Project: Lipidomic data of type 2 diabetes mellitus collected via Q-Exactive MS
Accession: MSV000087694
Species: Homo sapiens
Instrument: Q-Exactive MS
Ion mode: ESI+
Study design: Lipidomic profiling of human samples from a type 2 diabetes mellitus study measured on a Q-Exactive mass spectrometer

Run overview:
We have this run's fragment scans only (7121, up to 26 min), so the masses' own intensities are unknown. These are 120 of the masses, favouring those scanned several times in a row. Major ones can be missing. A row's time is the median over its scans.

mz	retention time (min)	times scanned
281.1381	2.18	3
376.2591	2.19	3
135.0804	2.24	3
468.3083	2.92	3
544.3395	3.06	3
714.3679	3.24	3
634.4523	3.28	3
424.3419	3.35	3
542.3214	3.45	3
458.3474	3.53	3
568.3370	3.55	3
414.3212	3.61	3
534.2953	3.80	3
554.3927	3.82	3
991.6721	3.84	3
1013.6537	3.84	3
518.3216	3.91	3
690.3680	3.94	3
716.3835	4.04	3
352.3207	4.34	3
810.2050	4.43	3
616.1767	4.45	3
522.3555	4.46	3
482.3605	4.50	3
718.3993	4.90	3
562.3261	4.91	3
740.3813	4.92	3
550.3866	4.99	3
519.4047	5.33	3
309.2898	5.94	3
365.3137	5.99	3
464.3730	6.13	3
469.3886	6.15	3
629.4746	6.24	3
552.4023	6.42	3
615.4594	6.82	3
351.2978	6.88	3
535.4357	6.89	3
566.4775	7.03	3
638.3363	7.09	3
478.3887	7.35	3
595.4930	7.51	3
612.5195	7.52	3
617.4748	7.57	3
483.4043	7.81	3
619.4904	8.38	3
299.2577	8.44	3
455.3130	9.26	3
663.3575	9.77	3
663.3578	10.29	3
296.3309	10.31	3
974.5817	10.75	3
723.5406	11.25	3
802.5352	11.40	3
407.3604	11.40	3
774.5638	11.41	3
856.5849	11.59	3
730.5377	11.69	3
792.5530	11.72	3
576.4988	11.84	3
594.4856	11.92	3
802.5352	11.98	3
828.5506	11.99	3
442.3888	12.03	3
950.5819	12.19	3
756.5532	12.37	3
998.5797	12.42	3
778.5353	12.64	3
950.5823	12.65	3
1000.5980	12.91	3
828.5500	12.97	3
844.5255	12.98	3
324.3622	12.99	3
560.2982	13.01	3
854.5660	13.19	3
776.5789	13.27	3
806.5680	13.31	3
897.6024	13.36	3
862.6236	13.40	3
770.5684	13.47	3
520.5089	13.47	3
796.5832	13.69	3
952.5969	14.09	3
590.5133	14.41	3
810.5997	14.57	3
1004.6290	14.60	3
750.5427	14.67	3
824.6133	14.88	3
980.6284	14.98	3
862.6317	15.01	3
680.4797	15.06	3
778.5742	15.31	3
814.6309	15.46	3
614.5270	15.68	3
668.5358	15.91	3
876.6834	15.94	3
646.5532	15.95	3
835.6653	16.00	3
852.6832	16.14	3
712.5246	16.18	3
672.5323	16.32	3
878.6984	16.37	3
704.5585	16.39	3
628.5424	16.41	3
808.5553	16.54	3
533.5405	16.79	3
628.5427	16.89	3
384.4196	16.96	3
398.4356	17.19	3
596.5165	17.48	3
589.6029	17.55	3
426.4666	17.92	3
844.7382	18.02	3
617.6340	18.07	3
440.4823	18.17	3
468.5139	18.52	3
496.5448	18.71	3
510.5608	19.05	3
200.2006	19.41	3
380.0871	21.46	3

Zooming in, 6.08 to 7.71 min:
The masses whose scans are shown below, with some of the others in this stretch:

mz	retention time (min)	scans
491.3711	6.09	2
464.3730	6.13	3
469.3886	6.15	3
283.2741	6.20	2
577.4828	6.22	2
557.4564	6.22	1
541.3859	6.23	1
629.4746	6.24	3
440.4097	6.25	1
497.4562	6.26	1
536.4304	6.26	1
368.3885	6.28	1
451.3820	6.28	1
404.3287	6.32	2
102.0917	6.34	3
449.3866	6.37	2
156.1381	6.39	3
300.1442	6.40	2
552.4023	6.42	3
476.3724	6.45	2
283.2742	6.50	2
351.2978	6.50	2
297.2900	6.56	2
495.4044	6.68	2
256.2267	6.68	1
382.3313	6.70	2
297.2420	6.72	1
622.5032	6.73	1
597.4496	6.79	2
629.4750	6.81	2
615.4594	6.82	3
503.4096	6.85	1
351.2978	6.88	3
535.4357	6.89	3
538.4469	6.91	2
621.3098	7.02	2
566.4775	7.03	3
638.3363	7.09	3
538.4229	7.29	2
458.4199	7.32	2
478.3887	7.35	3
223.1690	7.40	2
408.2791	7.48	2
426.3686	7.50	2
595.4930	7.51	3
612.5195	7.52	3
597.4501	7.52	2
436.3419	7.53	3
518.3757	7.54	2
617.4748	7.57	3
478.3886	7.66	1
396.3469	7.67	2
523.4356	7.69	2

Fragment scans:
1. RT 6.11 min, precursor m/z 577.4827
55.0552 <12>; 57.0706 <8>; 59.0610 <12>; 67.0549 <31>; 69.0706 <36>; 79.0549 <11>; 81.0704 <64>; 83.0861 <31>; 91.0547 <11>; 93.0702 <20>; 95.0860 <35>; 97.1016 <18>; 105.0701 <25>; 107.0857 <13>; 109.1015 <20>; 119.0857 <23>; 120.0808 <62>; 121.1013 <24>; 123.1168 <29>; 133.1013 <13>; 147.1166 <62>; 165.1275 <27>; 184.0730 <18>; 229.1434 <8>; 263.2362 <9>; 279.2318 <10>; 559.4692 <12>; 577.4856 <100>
Small ions: 120.0808 C8H10N+, 95.0860 C7H11+, 81.0704 C6H9+, 69.0706 C5H9+, 67.0549 C5H7+.

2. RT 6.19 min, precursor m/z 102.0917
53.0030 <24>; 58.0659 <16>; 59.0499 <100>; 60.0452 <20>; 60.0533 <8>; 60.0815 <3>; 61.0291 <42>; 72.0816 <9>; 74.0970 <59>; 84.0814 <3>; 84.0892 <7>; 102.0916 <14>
Peaks explained: 74.0970 C4H12N+, 72.0816 C4H10N+, 60.0452 C2H6NO+, 59.0499 C3H7O+, 58.0659 C3H8N+. Best ion formula, uncertain: C5H12NO+.

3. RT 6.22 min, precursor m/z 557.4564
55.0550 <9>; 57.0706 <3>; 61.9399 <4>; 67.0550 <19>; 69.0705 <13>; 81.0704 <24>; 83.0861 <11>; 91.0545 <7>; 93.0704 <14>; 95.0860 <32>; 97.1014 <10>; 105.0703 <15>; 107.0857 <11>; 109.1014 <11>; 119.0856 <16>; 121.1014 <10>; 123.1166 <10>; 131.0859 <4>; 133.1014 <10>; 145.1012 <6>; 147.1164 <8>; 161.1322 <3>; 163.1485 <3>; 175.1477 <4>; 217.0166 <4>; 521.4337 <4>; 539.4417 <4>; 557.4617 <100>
Small ions: 119.0856 C9H11+, 105.0703 C8H9+, 95.0860 C7H11+, 93.0704 C7H9+, 81.0704 C6H9+.

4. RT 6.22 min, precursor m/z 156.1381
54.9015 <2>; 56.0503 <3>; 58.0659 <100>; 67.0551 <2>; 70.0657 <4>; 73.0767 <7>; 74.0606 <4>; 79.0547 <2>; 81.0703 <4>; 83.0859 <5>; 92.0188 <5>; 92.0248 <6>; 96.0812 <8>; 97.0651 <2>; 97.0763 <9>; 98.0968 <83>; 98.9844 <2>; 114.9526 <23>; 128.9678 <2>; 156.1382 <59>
Fragment formulas: 98.0968 C6H12N+, 58.0659 C3H8N+. Tentatively Triacetonamine, CC1(C)CC(=O)CC(C)(C)N1 (C9H17NO, [M+H]+).
Possible structures for C9H17NO [M+H]+ (probability): Triacetonamine, CC1(C)CC(=O)CC(C)(C)N1: 0.65; none of these: 0.35

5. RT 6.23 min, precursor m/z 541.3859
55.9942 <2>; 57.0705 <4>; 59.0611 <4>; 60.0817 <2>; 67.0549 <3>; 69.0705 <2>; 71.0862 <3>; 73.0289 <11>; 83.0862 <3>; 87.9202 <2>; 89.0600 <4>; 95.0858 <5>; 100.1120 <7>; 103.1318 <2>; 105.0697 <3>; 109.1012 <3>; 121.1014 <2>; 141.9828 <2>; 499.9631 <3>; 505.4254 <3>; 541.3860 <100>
Small ions: 100.1120 C6H14N+, 95.0858 C7H11+, 89.0600 C4H9O2+, 73.0289 C3H5O2+, 57.0705 C4H9+.

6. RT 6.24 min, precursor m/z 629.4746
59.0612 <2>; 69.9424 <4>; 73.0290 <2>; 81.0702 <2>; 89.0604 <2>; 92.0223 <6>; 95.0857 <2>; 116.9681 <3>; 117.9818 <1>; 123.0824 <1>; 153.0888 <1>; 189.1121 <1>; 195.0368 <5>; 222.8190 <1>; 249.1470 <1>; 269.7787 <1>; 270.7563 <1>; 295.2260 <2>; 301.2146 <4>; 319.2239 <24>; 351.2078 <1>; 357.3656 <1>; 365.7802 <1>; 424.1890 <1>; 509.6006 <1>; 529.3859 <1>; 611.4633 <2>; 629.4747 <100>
Best ion formula, uncertain: C37H66NaO6+. This spectrum alone may not be enough to confirm it.

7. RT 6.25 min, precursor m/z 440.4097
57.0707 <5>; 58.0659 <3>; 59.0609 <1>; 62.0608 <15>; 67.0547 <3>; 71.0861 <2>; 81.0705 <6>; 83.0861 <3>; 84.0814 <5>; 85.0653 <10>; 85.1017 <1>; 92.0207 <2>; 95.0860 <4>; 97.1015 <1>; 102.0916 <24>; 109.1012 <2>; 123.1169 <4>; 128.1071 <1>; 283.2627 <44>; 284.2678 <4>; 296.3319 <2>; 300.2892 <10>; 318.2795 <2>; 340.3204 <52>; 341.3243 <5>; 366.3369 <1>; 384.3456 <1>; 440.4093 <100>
Assigned product ions: 102.0916 C5H12NO+, 62.0608 C2H8NO+. Likely formula C27H53NO3 ([M+H]+, ion C27H54NO3+).

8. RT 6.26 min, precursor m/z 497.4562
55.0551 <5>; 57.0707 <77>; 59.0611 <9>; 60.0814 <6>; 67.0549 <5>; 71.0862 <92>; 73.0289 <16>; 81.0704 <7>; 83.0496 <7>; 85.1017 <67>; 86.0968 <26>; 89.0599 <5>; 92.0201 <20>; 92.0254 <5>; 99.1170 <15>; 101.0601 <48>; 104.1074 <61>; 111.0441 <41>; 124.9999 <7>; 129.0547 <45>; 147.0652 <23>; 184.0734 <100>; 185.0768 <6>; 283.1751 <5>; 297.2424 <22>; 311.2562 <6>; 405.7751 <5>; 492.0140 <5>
Small ions: 129.0547 C6H9O3+, 104.1074 C5H14NO+, 101.0601 C5H9O2+, 85.1017 C6H13+, 71.0862 C5H11+.

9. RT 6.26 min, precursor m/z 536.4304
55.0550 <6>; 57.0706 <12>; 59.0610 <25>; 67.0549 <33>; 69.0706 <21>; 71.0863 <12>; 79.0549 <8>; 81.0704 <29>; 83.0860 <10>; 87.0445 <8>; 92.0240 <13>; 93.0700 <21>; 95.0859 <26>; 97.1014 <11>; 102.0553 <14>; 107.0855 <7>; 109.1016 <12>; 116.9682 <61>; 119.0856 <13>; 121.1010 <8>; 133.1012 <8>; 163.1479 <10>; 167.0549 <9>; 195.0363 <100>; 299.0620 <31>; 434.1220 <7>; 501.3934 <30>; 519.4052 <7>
Small ions: 95.0859 C7H11+, 93.0700 C7H9+, 81.0704 C6H9+, 69.0706 C5H9+, 59.0610 C2H7N2+.

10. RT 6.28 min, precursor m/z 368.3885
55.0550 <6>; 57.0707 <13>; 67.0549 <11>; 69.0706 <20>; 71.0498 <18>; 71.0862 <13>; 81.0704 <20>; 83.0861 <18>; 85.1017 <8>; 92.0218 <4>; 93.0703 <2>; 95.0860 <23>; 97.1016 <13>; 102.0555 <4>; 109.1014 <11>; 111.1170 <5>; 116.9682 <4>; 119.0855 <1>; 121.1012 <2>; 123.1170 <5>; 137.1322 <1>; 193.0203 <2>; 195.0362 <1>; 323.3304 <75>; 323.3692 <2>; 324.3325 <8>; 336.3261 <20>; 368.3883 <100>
The ion is C24H50NO+.

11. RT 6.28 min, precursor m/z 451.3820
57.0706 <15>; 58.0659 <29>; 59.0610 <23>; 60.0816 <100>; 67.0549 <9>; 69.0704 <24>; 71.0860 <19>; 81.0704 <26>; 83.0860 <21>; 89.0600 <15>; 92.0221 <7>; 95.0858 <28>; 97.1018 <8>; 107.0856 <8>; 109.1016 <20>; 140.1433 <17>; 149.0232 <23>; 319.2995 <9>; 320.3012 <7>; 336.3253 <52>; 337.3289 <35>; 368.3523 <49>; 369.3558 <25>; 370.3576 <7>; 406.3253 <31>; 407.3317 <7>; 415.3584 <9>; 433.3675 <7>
Precursor loses C2H7N to 406.3253. Small ions: 95.0858 C7H11+, 83.0860 C6H11+, 81.0704 C6H9+, 69.0704 C5H9+, 59.0610 C2H7N2+.

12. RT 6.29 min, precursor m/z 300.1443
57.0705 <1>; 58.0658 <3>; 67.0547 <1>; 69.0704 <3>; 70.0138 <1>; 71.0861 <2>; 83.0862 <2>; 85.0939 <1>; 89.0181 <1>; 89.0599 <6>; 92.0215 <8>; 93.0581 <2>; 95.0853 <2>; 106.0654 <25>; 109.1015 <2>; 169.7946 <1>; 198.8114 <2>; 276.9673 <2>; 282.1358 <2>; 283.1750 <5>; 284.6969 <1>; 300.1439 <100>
Small ions: 106.0654 C7H8N+, 89.0599 C4H9O2+, 71.0861 C5H11+, 69.0704 C5H9+, 58.0658 C3H8N+.

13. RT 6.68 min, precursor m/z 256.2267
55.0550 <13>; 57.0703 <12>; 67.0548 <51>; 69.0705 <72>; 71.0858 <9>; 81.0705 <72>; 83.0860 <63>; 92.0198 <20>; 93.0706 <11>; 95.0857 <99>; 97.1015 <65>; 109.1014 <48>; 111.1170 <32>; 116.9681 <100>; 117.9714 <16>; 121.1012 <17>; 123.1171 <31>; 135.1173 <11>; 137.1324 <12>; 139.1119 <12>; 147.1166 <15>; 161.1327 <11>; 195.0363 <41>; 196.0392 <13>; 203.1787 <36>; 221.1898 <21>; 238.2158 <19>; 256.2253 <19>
Fragments: 97.1015 C7H13+, 95.0857 C7H11+, 83.0860 C6H11+, 81.0705 C6H9+, 69.0705 C5H9+, 67.0548 C5H7+. Likely formula C15H26O2 ([M+NH4]+, ion C15H30NO2+).

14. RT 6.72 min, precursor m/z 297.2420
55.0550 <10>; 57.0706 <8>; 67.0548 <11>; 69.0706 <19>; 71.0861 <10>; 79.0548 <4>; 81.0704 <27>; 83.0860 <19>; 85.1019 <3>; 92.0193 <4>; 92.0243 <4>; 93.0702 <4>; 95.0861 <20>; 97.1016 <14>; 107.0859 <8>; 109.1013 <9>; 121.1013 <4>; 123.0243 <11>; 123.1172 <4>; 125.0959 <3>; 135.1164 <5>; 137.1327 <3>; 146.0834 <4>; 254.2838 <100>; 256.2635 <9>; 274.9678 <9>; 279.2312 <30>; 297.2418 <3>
Fragment formulas: 95.0861 C7H11+, 81.0704 C6H9+. The ion is C18H33O3+.

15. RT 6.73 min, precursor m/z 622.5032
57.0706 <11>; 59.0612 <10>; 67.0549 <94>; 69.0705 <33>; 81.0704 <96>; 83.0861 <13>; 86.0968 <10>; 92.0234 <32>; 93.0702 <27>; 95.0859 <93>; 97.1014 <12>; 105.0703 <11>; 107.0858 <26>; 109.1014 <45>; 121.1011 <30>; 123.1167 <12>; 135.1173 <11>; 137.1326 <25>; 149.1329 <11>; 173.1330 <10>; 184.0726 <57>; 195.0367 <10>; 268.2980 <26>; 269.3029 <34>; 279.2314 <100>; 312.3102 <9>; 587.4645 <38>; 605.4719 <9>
Small ions: 109.1014 C8H13+, 95.0859 C7H11+, 81.0704 C6H9+, 69.0705 C5H9+, 67.0549 C5H7+.

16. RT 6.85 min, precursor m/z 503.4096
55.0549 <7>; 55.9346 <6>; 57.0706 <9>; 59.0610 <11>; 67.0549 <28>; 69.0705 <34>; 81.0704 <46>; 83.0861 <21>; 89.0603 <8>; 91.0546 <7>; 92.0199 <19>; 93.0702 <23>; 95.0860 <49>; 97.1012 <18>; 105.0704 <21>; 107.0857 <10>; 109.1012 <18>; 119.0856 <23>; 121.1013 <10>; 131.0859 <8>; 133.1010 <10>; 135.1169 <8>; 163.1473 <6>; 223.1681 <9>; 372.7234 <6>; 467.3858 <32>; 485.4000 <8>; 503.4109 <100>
Peaks explained: 95.0860 C7H11+, 81.0704 C6H9+, 69.0705 C5H9+, 67.0549 C5H7+. Level 4: C32H55O4+.

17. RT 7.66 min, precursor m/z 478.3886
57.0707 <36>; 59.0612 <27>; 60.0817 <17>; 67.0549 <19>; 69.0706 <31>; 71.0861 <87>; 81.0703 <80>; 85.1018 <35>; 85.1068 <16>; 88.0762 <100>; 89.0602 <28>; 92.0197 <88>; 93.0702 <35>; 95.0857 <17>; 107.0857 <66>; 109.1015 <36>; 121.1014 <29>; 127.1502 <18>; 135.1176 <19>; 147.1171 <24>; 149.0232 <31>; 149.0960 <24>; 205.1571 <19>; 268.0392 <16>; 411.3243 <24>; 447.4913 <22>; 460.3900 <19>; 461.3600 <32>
Fragments: 109.1015 C8H13+, 107.0857 C8H11+, 85.1018 C6H13+, 81.0703 C6H9+, 71.0861 C5H11+, 57.0707 C4H9+. Best ion formula, uncertain: C29H52NO4+.

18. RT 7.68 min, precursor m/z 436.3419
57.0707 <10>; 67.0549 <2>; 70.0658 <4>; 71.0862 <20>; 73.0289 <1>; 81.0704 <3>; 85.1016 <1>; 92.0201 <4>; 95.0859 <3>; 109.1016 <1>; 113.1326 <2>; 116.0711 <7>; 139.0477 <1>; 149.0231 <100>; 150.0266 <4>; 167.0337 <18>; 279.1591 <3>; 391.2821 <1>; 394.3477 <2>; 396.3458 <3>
Assigned product ions: 167.0337 C8H7O4+, 149.0231 C8H5O3+, 71.0862 C5H11+, 57.0707 C4H9+. Likely formula C26H42O4 ([M+NH4]+, ion C26H46NO4+). Likely class: Benzene and substituted derivatives.
Possible structures for C26H42O4 [M+NH4]+ (probability): Dinonyl phthalate, CCCCCCCCCOC(=O)c1ccccc1C(=O)OCCCCCCCCC: 0.11; Octyl decyl phthalate, CCCCCCCCCCOC(=O)c1ccccc1C(=O)OCCCCCCCC: 0.05; 1-O-heptyl 2-O-undecyl benzene-1,2-dicarboxylate, CCCCCCCCCCCOC(=O)c1ccccc1C(=O)OCCCCCCC: 0.04; bis(2-ethylheptyl) benzene-1,2-dicarboxylate, CCCCCC(CC)COC(=O)c1ccccc1C(=O)OCC(CC)CCCCC: 0.03; none of these: 0.77

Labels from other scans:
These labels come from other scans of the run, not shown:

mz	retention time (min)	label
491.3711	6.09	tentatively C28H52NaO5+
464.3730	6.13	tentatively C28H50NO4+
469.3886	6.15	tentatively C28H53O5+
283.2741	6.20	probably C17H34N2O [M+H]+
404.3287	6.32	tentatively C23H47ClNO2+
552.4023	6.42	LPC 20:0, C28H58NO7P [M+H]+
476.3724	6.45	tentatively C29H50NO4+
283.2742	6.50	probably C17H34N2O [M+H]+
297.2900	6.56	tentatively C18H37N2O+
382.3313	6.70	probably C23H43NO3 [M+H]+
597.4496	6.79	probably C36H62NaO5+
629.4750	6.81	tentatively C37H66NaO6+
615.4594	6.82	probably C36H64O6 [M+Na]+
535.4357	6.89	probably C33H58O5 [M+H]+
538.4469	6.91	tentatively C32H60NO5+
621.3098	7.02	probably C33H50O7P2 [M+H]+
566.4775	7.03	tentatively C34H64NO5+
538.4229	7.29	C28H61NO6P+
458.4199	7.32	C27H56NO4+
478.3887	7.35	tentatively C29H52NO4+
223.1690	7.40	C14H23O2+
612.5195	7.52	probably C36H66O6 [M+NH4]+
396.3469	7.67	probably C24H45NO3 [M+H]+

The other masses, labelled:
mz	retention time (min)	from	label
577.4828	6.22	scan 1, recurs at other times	unlabelled (perhaps background, or a peak's tail)
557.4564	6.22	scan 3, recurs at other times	unlabelled (perhaps background, or a peak's tail)
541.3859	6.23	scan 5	unlabelled
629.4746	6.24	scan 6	tentatively C37H66NaO6+
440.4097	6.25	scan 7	probably C27H53NO3 [M+H]+
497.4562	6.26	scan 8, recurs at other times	unlabelled (perhaps background, or a peak's tail)
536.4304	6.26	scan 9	unlabelled
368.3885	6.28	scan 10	C24H50NO+
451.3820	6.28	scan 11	unlabelled
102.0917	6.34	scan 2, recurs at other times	tentatively C5H12NO+ (perhaps background, or a peak's tail)
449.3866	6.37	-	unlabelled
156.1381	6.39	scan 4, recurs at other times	tentatively Triacetonamine, C9H17NO [M+H]+, usually a lab contaminant (perhaps background, or a peak's tail)
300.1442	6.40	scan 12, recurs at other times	unlabelled (perhaps background, or a peak's tail)
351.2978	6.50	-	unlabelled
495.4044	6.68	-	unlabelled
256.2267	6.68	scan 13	probably C15H26O2 [M+NH4]+
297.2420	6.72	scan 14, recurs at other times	probably C18H33O3+ (perhaps background, or a peak's tail)
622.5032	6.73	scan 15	unlabelled
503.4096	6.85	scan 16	C32H55O4+
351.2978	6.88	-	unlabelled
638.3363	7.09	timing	probably [M+NH4]+ of the molecule that gives 621.3098 (C33H50O7P2)
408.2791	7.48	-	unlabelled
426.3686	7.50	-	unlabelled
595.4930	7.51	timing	probably [M+H]+ of the molecule that gives 612.5195 (C36H66O6)
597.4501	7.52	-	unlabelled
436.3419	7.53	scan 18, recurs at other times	probably C26H42O4 [M+NH4]+ (perhaps background, or a peak's tail)
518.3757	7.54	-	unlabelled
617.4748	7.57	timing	probably [M+Na]+ of the molecule that gives 612.5195 (C36H66O6)
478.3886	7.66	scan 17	tentatively C29H52NO4+
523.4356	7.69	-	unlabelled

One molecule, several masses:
- At 7.02 min, 2 masses probably come from one molecule, C33H50O7P2: 621.3098 [M+H]+ and 638.3363 [M+NH4]+.
- At 7.52 min, 3 masses probably come from one molecule, C36H66O6: 612.5195 [M+NH4]+, 595.4930 [M+H]+ and 617.4748 [M+Na]+.